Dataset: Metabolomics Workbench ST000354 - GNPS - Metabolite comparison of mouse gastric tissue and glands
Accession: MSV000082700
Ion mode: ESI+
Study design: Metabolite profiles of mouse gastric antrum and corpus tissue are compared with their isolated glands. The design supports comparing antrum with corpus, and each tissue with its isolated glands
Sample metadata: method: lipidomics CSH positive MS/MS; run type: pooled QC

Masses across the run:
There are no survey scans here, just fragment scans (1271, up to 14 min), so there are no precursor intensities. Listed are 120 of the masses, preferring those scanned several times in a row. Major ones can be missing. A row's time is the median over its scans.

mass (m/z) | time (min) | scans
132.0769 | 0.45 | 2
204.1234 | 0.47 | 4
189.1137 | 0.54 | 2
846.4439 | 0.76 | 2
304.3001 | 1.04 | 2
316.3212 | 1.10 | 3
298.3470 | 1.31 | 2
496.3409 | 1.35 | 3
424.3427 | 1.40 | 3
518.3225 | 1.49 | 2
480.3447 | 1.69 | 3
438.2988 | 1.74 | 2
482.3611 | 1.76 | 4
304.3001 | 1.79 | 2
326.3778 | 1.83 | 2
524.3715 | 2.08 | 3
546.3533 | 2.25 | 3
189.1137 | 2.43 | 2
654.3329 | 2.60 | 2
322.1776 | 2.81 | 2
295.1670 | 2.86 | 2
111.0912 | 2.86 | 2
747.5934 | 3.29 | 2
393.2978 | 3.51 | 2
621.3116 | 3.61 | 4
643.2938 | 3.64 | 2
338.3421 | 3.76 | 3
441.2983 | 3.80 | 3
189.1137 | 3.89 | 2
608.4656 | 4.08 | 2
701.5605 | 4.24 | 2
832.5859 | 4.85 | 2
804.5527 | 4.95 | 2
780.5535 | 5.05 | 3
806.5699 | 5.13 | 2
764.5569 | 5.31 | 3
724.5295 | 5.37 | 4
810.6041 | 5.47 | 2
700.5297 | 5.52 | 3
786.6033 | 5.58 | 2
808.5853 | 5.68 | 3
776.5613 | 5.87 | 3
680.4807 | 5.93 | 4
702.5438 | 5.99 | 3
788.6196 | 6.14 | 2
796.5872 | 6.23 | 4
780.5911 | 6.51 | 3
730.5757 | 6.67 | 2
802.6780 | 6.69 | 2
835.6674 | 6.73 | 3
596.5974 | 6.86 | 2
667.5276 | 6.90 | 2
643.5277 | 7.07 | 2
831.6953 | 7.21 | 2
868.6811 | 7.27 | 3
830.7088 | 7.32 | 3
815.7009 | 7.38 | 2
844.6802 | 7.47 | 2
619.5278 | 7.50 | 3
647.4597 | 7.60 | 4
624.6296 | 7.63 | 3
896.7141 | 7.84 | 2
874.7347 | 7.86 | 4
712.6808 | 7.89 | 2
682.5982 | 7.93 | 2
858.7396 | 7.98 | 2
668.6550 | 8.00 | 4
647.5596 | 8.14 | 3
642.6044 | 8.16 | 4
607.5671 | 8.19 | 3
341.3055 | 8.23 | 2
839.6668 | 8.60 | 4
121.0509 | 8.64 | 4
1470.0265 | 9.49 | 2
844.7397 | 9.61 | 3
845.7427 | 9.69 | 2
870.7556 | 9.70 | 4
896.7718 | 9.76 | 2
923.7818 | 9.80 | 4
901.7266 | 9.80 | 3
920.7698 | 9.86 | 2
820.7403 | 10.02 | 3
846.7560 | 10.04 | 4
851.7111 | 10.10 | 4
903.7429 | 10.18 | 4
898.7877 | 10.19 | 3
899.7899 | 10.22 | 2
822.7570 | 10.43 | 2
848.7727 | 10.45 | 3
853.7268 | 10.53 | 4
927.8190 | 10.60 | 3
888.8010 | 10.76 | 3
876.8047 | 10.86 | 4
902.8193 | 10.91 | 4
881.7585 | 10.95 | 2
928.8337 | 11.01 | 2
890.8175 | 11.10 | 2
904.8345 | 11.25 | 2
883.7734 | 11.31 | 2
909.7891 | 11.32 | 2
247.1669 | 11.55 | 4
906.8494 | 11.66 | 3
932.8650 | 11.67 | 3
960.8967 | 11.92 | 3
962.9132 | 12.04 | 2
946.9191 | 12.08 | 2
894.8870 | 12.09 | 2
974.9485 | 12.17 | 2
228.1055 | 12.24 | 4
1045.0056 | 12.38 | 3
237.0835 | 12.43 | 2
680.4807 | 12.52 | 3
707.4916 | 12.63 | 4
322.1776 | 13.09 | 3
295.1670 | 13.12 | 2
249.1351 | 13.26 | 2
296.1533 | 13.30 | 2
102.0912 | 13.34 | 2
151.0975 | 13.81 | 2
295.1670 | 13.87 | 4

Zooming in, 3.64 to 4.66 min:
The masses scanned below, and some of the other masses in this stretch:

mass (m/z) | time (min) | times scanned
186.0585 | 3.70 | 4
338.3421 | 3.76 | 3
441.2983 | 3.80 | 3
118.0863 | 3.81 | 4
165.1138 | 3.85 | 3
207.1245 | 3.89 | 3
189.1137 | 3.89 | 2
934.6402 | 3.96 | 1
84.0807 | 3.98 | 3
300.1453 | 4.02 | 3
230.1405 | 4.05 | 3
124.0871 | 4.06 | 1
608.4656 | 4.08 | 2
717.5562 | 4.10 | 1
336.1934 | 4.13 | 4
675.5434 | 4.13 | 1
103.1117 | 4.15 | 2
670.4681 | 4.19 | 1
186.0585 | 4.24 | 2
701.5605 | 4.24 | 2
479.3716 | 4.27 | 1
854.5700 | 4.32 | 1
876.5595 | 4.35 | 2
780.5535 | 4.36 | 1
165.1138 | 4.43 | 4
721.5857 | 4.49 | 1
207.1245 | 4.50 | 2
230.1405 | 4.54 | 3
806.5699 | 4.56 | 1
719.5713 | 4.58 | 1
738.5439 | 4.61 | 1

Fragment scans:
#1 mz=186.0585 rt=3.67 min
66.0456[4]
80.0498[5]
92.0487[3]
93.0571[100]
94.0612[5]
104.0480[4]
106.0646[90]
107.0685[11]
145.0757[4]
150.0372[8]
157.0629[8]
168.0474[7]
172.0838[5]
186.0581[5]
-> C8H12NO2S+; most likely C8H11NO2S as [M+H]+. No structure assigned. Likely class: Pyridines and derivatives.
Fragment ions: m/z 80.0498 C5H6N+ | m/z 93.0571 C6H7N+• | m/z 106.0646 C7H8N+ (loss of CH4O2S) | m/z 150.0372 C8H8NS+ (loss of 2 H2O) | m/z 168.0474 C8H10NOS+ (loss of H2O) | m/z 186.0581 C8H12NO2S+ (precursor)

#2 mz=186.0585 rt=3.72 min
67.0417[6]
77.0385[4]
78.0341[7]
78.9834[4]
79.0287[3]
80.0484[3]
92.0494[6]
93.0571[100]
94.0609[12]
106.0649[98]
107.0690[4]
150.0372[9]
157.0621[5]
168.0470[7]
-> C8H12NO2S+; most likely C8H11NO2S as [M+H]+. No structure assigned. Likely class: Pyridines and derivatives.
Fragment ions: m/z 78.0341 C5H4N+ | m/z 92.0494 C6H6N+ (loss of C2H6O2S) | m/z 93.0571 C6H7N+• | m/z 106.0649 C7H8N+ (loss of CH4O2S) | m/z 150.0372 C8H8NS+ (loss of 2 H2O) | m/z 168.0470 C8H10NOS+ (loss of H2O)

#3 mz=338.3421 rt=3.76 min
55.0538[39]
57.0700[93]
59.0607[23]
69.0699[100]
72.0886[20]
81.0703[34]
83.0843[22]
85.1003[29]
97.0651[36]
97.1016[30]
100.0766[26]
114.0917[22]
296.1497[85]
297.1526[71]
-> Composition C22H44NO+; not identified further.
Fragment ions: m/z 55.0538 C4H7+ | m/z 57.0700 C4H9+ | m/z 69.0699 C5H9+ | m/z 81.0703 C6H9+ | m/z 85.1003 C6H13+ | m/z 97.0651 C6H9O+ | m/z 97.1016 C7H13+ | m/z 114.0917 C6H12NO+

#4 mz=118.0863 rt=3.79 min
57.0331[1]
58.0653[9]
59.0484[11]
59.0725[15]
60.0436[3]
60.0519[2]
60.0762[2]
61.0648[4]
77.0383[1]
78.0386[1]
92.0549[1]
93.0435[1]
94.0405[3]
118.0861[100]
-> Composition C5H12NO2+; not identified further.
Fragment ions: m/z 57.0331 C3H5O+ (loss of C2H7NO) | m/z 58.0653 C3H8N+ (loss of C2H4O2) | m/z 59.0484 C3H7O+ (loss of C2H5NO) | m/z 60.0436 C2H6NO+ (loss of C3H6O) | m/z 61.0648 C3H9O+ (loss of C2H3NO) | m/z 118.0861 C5H12NO2+ (precursor)
Structure candidates for C5H12NO2 [M]+, most likely first: methoxycarbonyl(trimethyl)azanium, COC(=O)[N+](C)(C)C (25%) | C[N+](C)(C)COC=O (in silico) (4%) | none of these (71%)

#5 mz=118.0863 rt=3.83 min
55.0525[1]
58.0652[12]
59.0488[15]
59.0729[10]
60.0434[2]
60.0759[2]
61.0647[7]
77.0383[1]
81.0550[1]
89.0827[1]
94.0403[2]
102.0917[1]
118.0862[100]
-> Composition C5H12NO2+; not identified further.
Fragment ions: m/z 58.0652 C3H8N+ (loss of C2H4O2) | m/z 59.0488 C3H7O+ (loss of C2H5NO) | m/z 60.0434 C2H6NO+ (loss of C3H6O) | m/z 61.0647 C3H9O+ (loss of C2H3NO) | m/z 118.0862 C5H12NO2+ (precursor)
Structure candidates for C5H12NO2 [M]+, most likely first: methoxycarbonyl(trimethyl)azanium, COC(=O)[N+](C)(C)C (26%) | C[N+](C)(C)COC=O (in silico) (4%) | none of these (70%)

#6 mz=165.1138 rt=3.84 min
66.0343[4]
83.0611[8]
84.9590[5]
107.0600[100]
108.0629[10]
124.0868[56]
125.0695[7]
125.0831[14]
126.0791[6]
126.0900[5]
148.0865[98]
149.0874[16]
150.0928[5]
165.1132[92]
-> Composition C8H13N4+; not identified further.
Fragment ions: m/z 66.0343 C4H4N+ (loss of C4H9N3) | m/z 83.0611 C4H7N2+ (loss of C4H6N2) | m/z 107.0600 C6H7N2+ (loss of C2H6N2) | m/z 124.0868 C6H10N3+ (loss of C2H3N) | m/z 148.0865 C8H10N3+ (loss of NH3) | m/z 165.1132 C8H13N4+ (precursor)

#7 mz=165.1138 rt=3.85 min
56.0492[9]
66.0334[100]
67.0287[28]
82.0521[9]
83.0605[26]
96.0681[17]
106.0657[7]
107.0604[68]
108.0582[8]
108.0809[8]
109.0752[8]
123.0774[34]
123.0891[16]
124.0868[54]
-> Composition C8H13N4+; not identified further.
Fragment ions: m/z 56.0492 C3H6N+ | m/z 66.0334 C4H4N+ (loss of C4H9N3) | m/z 67.0287 C3H3N2+ (loss of C5H10N2) | m/z 83.0605 C4H7N2+ (loss of C4H6N2) | m/z 106.0657 C7H8N+ (loss of CH5N3) | m/z 107.0604 C6H7N2+ (loss of C2H6N2) | m/z 108.0809 C7H10N+ (loss of CH3N3) | m/z 109.0752 C6H9N2+ (loss of C2H4N2) | m/z 124.0868 C6H10N3+ (loss of C2H3N)

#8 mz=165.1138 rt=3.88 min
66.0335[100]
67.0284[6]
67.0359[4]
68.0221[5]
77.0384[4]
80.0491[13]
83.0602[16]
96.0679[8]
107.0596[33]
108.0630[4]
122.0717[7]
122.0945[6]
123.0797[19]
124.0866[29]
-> C8H13N4+; most likely C8H12N4 as [M+H]+. No structure assigned.
Fragment ions: m/z 66.0335 C4H4N+ (loss of C4H9N3) | m/z 67.0284 C3H3N2+ (loss of C5H10N2) | m/z 77.0384 C6H5+ (loss of C2H8N4) | m/z 80.0491 C5H6N+ (loss of C3H7N3) | m/z 83.0602 C4H7N2+ (loss of C4H6N2) | m/z 107.0596 C6H7N2+ (loss of C2H6N2) | m/z 122.0717 C6H8N3+ (loss of C2H5N) | m/z 123.0797 C6H9N3+• | m/z 124.0866 C6H10N3+ (loss of C2H3N)

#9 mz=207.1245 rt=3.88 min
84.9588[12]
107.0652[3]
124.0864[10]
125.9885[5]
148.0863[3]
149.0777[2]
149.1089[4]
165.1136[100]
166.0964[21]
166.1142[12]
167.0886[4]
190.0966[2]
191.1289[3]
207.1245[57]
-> C10H15N4O+; most likely C10H14N4O as [M+H]+. No structure assigned.
Fragment ions: m/z 124.0864 C6H10N3+ (loss of C4H5NO) | m/z 165.1136 C8H13N4+ (loss of C2H2O) | m/z 166.0964 C8H12N3O+ (loss of C2H3N) | m/z 207.1245 C10H15N4O+ (precursor)

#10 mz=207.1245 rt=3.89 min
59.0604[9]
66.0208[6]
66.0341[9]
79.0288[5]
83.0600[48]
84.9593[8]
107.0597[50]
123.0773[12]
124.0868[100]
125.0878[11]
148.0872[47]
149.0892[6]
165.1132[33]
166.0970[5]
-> Composition C10H15N4O+; not identified further.
Fragment ions: m/z 59.0604 C2H7N2+ | m/z 66.0341 C4H4N+ | m/z 79.0288 C4H3N2+ | m/z 83.0600 C4H7N2+ | m/z 107.0597 C6H7N2+ | m/z 124.0868 C6H10N3+ (loss of C4H5NO) | m/z 148.0872 C8H10N3+ (loss of C2H5NO) | m/z 165.1132 C8H13N4+ (loss of C2H2O) | m/z 166.0970 C8H12N3O+ (loss of C2H3N)

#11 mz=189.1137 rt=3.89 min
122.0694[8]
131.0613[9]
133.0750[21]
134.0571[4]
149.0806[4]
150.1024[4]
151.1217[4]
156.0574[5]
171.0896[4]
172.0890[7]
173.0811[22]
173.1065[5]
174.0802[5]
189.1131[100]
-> C10H13N4+; most likely C10H12N4 as [M+H]+. No structure assigned.

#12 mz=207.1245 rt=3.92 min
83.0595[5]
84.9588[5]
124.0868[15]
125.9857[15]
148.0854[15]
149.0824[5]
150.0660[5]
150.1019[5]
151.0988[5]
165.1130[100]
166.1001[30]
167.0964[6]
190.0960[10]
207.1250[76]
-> C10H15N4O+; most likely C10H14N4O as [M+H]+. No structure assigned.
Fragment ions: m/z 83.0595 C4H7N2+ | m/z 124.0868 C6H10N3+ (loss of C4H5NO) | m/z 149.0824 C7H9N4+ (loss of C3H6O) | m/z 150.0660 C7H8N3O+ (loss of C3H7N) | m/z 150.1019 C8H12N3+ (loss of C2H3NO) | m/z 165.1130 C8H13N4+ (loss of C2H2O) | m/z 207.1250 C10H15N4O+ (precursor)

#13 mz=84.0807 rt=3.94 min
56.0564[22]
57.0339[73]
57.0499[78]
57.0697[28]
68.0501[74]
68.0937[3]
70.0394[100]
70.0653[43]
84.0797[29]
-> Composition C5H10N+; not identified further. A better scan would help confirm this.

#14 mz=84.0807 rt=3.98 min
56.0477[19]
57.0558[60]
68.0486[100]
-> Composition C5H10N+; not identified further. A better scan would help confirm this.
Fragment ions: m/z 68.0486 C4H6N+ (loss of CH4)

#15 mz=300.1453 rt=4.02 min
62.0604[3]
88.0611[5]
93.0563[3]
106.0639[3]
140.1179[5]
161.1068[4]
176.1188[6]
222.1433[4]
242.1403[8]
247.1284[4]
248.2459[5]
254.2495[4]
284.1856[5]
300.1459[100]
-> By mass alone: 161.1068 C10H13N2+, 140.1179 C7H14N3+, 62.0604 C2H8NO+.

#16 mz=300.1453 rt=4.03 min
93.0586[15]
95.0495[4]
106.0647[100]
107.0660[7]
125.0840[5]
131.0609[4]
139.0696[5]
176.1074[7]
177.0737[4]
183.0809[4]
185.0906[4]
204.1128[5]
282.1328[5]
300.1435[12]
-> Ranked ion formulas (unconfirmed): C14H22NO6+, score 0.55. The first would be C14H21NO6 as [M+H]+. Under C14H22NO6+: fragments: 282.1328 C14H20NO5+, 176.1074 C11H14NO+, 106.0647 C7H8N+, 95.0495 C6H7O+.

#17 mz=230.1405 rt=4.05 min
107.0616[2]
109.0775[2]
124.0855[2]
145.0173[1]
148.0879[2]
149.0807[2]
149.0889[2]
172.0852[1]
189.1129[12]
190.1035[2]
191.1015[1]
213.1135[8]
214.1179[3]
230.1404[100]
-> Composition C12H16N5+; not identified further. A better scan would help confirm this.
Fragment ions: m/z 189.1129 C10H13N4+ (loss of C2H3N) | m/z 213.1135 C12H13N4+ (loss of NH3) | m/z 230.1404 C12H16N5+ (precursor)

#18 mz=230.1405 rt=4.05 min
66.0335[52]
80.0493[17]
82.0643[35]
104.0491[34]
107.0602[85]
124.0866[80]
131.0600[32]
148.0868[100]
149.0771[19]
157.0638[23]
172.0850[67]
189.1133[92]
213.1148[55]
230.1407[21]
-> Best ion formula, uncertain: C12H16N5+.
Fragment ions: m/z 66.0335 C4H4N+ | m/z 80.0493 C5H6N+ | m/z 82.0643 C5H8N+ | m/z 104.0491 C7H6N+ | m/z 107.0602 C6H7N2+ | m/z 124.0866 C6H10N3+ | m/z 131.0600 C8H7N2+ (loss of C4H9N3) | m/z 148.0868 C8H10N3+ (loss of C4H6N2) | m/z 157.0638 C9H7N3+• | m/z 189.1133 C10H13N4+ (loss of C2H3N) | m/z 230.1407 C12H16N5+ (precursor)

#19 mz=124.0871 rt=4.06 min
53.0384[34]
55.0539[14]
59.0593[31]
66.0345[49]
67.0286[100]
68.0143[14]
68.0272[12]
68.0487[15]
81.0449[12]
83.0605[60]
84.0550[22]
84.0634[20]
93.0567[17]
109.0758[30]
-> Composition C6H10N3+; not identified further. Likely class: Diazines.
Fragment ions: m/z 53.0384 C4H5+ (loss of C2H5N3) | m/z 55.0539 C4H7+ (loss of C2H3N3) | m/z 59.0593 C2H7N2+ (loss of C4H3N) | m/z 66.0345 C4H4N+ (loss of C2H6N2) | m/z 67.0286 C3H3N2+ (loss of C3H7N) | m/z 68.0487 C4H6N+ (loss of C2H4N2) | m/z 81.0449 C4H5N2+ (loss of C2H5N) | m/z 83.0605 C4H7N2+ (loss of C2H3N) | m/z 84.0550 C3H6N3+ (loss of C3H4)

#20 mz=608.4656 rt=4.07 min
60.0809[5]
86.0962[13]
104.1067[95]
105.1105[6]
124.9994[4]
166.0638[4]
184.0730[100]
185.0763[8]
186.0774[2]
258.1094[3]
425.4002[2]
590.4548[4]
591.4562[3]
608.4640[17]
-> LPC 24:0, C32H66NO7P, [M+H]+; lysophosphatidylcholine by its class-specific fragments. Branching and the place of the chain on the backbone are not determined.
Fragment ions: m/z 60.0809 C3H10N+ | m/z 86.0962 C5H12N+ | m/z 104.1067 C5H14NO+ | m/z 124.9994 C2H6O4P+ | m/z 166.0638 C12H8N+ | m/z 184.0730 C5H15NO4P+ | m/z 590.4548 C32H65NO6P+ (loss of H2O) | m/z 608.4640 C32H67NO7P+ (precursor)

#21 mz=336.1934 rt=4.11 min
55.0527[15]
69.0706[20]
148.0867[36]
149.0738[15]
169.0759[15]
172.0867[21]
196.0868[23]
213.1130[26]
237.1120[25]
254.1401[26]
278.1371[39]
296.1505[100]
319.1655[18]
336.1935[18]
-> Mass differences fit NH3 to 319.1655. By mass alone: 172.0867 C10H10N3+, 148.0867 C8H10N3+.

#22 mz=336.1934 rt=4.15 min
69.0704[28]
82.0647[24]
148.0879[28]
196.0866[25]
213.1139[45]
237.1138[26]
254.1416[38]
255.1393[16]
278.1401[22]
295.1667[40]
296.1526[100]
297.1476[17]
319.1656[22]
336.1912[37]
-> Mass differences fit NH3 to 319.1656. By mass alone: 82.0647 C5H8N+.

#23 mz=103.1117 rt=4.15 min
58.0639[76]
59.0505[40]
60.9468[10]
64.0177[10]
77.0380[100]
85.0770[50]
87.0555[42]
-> Best ion formula, uncertain: C6H15O+.

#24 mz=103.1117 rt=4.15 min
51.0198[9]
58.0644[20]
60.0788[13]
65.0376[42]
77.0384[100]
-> Best ion formula, uncertain: C6H15O+. Some main peaks are unassigned, so the spectrum may be mixed.

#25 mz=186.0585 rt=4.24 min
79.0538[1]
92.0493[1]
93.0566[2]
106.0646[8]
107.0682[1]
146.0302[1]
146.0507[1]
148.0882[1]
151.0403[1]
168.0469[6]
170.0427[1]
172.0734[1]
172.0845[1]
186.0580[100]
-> C8H12NO2S+; most likely C8H11NO2S as [M+H]+. No structure assigned. Likely class: Pyridines and derivatives. A better scan would help confirm this.
Fragment ions: m/z 79.0538 C6H7+ | m/z 92.0493 C6H6N+ (loss of C2H6O2S) | m/z 93.0566 C6H7N+• | m/z 106.0646 C7H8N+ (loss of CH4O2S) | m/z 168.0469 C8H10NOS+ (loss of H2O) | m/z 186.0580 C8H12NO2S+ (precursor)

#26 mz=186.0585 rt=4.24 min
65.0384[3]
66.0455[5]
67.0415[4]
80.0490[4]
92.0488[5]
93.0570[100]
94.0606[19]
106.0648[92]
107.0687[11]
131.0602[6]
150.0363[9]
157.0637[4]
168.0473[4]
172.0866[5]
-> C8H12NO2S+; most likely C8H11NO2S as [M+H]+. No structure assigned. Likely class: Pyridines and derivatives.
Fragment ions: m/z 92.0488 C6H6N+ (loss of C2H6O2S) | m/z 93.0570 C6H7N+• | m/z 106.0648 C7H8N+ (loss of CH4O2S) | m/z 150.0363 C8H8NS+ (loss of 2 H2O)

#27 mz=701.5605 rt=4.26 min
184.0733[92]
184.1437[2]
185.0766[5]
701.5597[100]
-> Level 3: SM 34:2;O2 | C39H77N2O6P | [M+H]+.
Fragment ions: m/z 184.0733 C5H15NO4P+ | m/z 701.5597 C39H78N2O6P+ (precursor)

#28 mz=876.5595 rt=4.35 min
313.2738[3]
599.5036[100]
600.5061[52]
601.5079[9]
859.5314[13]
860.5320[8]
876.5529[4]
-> [M+NH4]+ of PI 36:4, C45H79O13P (rule-based lipid annotation). Only the total of carbons and double bonds is known.
Fragment ions: m/z 599.5036 C39H67O4+ | m/z 859.5314 C45H80O13P+ (loss of NH3) | m/z 876.5529 C45H83NO13P+ (precursor)

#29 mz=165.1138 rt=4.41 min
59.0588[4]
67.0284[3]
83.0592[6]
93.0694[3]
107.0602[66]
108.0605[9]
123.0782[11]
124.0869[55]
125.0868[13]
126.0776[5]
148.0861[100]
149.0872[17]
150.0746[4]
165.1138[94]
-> Composition C8H13N4+; not identified further.
Fragment ions: m/z 107.0602 C6H7N2+ (loss of C2H6N2) | m/z 123.0782 C6H9N3+• | m/z 124.0869 C6H10N3+ (loss of C2H3N) | m/z 148.0861 C8H10N3+ (loss of NH3) | m/z 165.1138 C8H13N4+ (precursor)

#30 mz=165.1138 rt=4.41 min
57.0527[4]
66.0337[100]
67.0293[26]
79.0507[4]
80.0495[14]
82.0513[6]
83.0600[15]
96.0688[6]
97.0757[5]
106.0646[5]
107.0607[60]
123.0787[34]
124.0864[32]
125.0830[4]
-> Composition C8H13N4+; not identified further.
Fragment ions: m/z 66.0337 C4H4N+ (loss of C4H9N3) | m/z 67.0293 C3H3N2+ (loss of C5H10N2) | m/z 80.0495 C5H6N+ (loss of C3H7N3) | m/z 83.0600 C4H7N2+ (loss of C4H6N2) | m/z 97.0757 C5H9N2+ (loss of C3H4N2) | m/z 106.0646 C7H8N+ (loss of CH5N3) | m/z 107.0607 C6H7N2+ (loss of C2H6N2) | m/z 123.0787 C6H9N3+• | m/z 124.0864 C6H10N3+ (loss of C2H3N)

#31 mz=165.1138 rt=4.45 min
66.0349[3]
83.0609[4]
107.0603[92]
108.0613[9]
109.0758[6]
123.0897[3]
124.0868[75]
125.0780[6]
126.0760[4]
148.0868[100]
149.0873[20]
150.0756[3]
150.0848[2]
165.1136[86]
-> Composition C8H13N4+; not identified further.
Fragment ions: m/z 83.0609 C4H7N2+ (loss of C4H6N2) | m/z 107.0603 C6H7N2+ (loss of C2H6N2) | m/z 109.0758 C6H9N2+ (loss of C2H4N2) | m/z 124.0868 C6H10N3+ (loss of C2H3N) | m/z 148.0868 C8H10N3+ (loss of NH3) | m/z 165.1136 C8H13N4+ (precursor)

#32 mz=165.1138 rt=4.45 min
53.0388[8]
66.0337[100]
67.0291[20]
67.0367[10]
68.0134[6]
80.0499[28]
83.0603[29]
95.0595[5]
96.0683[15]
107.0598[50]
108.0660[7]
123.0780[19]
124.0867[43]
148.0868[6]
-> Composition C8H13N4+; not identified further.
Fragment ions: m/z 53.0388 C4H5+ | m/z 66.0337 C4H4N+ (loss of C4H9N3) | m/z 67.0291 C3H3N2+ (loss of C5H10N2) | m/z 80.0499 C5H6N+ (loss of C3H7N3) | m/z 83.0603 C4H7N2+ (loss of C4H6N2) | m/z 95.0595 C5H7N2+ (loss of C3H6N2) | m/z 107.0598 C6H7N2+ (loss of C2H6N2) | m/z 123.0780 C6H9N3+• | m/z 124.0867 C6H10N3+ (loss of C2H3N) | m/z 148.0868 C8H10N3+ (loss of NH3)

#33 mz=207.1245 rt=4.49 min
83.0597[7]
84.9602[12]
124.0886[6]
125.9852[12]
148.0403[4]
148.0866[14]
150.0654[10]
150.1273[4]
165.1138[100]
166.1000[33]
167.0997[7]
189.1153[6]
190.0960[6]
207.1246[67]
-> Composition C10H15N4O+; not identified further. A better scan would help confirm this.
Fragment ions: m/z 83.0597 C4H7N2+ | m/z 148.0866 C8H10N3+ (loss of C2H5NO) | m/z 150.0654 C7H8N3O+ (loss of C3H7N) | m/z 165.1138 C8H13N4+ (loss of C2H2O) | m/z 207.1246 C10H15N4O+ (precursor)

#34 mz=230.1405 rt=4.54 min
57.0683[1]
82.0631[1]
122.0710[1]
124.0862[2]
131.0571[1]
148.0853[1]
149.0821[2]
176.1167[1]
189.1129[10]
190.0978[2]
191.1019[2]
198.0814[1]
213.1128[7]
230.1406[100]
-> Best ion formula, uncertain: C12H16N5+.
Fragment ions: m/z 122.0710 C6H8N3+ | m/z 124.0862 C6H10N3+ | m/z 149.0821 C7H9N4+ (loss of C5H7N) | m/z 189.1129 C10H13N4+ (loss of C2H3N) | m/z 213.1128 C12H13N4+ (loss of NH3) | m/z 230.1406 C12H16N5+ (precursor)

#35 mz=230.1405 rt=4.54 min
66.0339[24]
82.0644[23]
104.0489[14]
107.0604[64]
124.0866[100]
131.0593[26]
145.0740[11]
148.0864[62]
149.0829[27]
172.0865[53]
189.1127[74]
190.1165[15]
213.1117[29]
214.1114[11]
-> Composition C12H16N5+; not identified further. Likely class: Diazines.
Fragment ions: m/z 66.0339 C4H4N+ | m/z 82.0644 C5H8N+ | m/z 104.0489 C7H6N+ | m/z 107.0604 C6H7N2+ | m/z 124.0866 C6H10N3+ | m/z 131.0593 C8H7N2+ (loss of C4H9N3) | m/z 148.0864 C8H10N3+ (loss of C4H6N2) | m/z 172.0865 C10H10N3+ (loss of C2H6N2) | m/z 189.1127 C10H13N4+ (loss of C2H3N)

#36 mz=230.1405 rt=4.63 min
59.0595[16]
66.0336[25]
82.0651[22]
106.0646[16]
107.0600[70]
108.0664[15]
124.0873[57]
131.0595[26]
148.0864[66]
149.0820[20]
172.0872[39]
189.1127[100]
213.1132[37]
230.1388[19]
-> Best ion formula, uncertain: C12H16N5+.
Fragment ions: m/z 59.0595 C2H7N2+ | m/z 66.0336 C4H4N+ | m/z 82.0651 C5H8N+ | m/z 106.0646 C7H8N+ | m/z 107.0600 C6H7N2+ | m/z 124.0873 C6H10N3+ | m/z 131.0595 C8H7N2+ (loss of C4H9N3) | m/z 148.0864 C8H10N3+ (loss of C4H6N2) | m/z 149.0820 C7H9N4+ (loss of C5H7N) | m/z 172.0872 C10H10N3+ (loss of C2H6N2) | m/z 189.1127 C10H13N4+ (loss of C2H3N) | m/z 213.1132 C12H13N4+ (loss of NH3) | m/z 230.1388 C12H16N5+ (precursor)

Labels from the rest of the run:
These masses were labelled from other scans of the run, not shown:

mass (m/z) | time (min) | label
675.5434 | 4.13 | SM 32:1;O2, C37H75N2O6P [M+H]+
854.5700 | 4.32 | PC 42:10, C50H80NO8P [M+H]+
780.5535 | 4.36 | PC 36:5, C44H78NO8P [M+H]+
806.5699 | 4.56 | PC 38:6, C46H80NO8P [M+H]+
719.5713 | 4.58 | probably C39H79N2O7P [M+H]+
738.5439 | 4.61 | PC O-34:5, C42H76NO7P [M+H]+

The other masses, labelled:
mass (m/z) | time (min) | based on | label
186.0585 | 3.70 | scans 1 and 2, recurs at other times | probably C8H11NO2S [M+H]+ (perhaps background, or a peak's tail)
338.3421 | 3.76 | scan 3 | C22H44NO+
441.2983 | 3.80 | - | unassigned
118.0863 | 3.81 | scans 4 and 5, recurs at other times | C5H12NO2+ (perhaps background, or a peak's tail)
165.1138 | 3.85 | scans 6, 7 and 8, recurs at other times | probably C8H12N4 [M+H]+ (perhaps background, or a peak's tail)
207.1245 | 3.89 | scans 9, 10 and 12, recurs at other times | probably C10H14N4O [M+H]+ (perhaps background, or a peak's tail)
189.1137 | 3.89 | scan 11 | probably C10H12N4 [M+H]+
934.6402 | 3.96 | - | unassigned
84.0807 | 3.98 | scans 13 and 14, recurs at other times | probably C5H10N+ (perhaps background, or a peak's tail)
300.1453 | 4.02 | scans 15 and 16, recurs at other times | unassigned (perhaps background, or a peak's tail)
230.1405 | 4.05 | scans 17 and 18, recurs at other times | probably C12H16N5+ (perhaps background, or a peak's tail)
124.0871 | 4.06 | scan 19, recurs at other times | C6H10N3+ (perhaps background, or a peak's tail)
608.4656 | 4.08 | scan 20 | LPC 24:0, C32H66NO7P [M+H]+
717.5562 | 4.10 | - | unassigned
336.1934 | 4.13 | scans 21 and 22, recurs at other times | unassigned (perhaps background, or a peak's tail)
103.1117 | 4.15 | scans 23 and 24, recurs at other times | tentatively C6H15O+ (perhaps background, or a peak's tail)
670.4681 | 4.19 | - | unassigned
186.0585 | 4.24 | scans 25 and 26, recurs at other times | probably C8H11NO2S [M+H]+ (perhaps background, or a peak's tail)
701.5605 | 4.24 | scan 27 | SM 34:2;O2, C39H77N2O6P [M+H]+
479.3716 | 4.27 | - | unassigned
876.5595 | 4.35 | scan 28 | PI 36:4, C45H79O13P [M+NH4]+
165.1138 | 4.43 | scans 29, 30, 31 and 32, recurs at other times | C8H13N4+ (perhaps background, or a peak's tail)
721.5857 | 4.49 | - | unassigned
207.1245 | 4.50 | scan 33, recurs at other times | probably C10H15N4O+ (perhaps background, or a peak's tail)
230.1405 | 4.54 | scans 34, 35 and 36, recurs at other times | tentatively C12H16N5+ (perhaps background, or a peak's tail)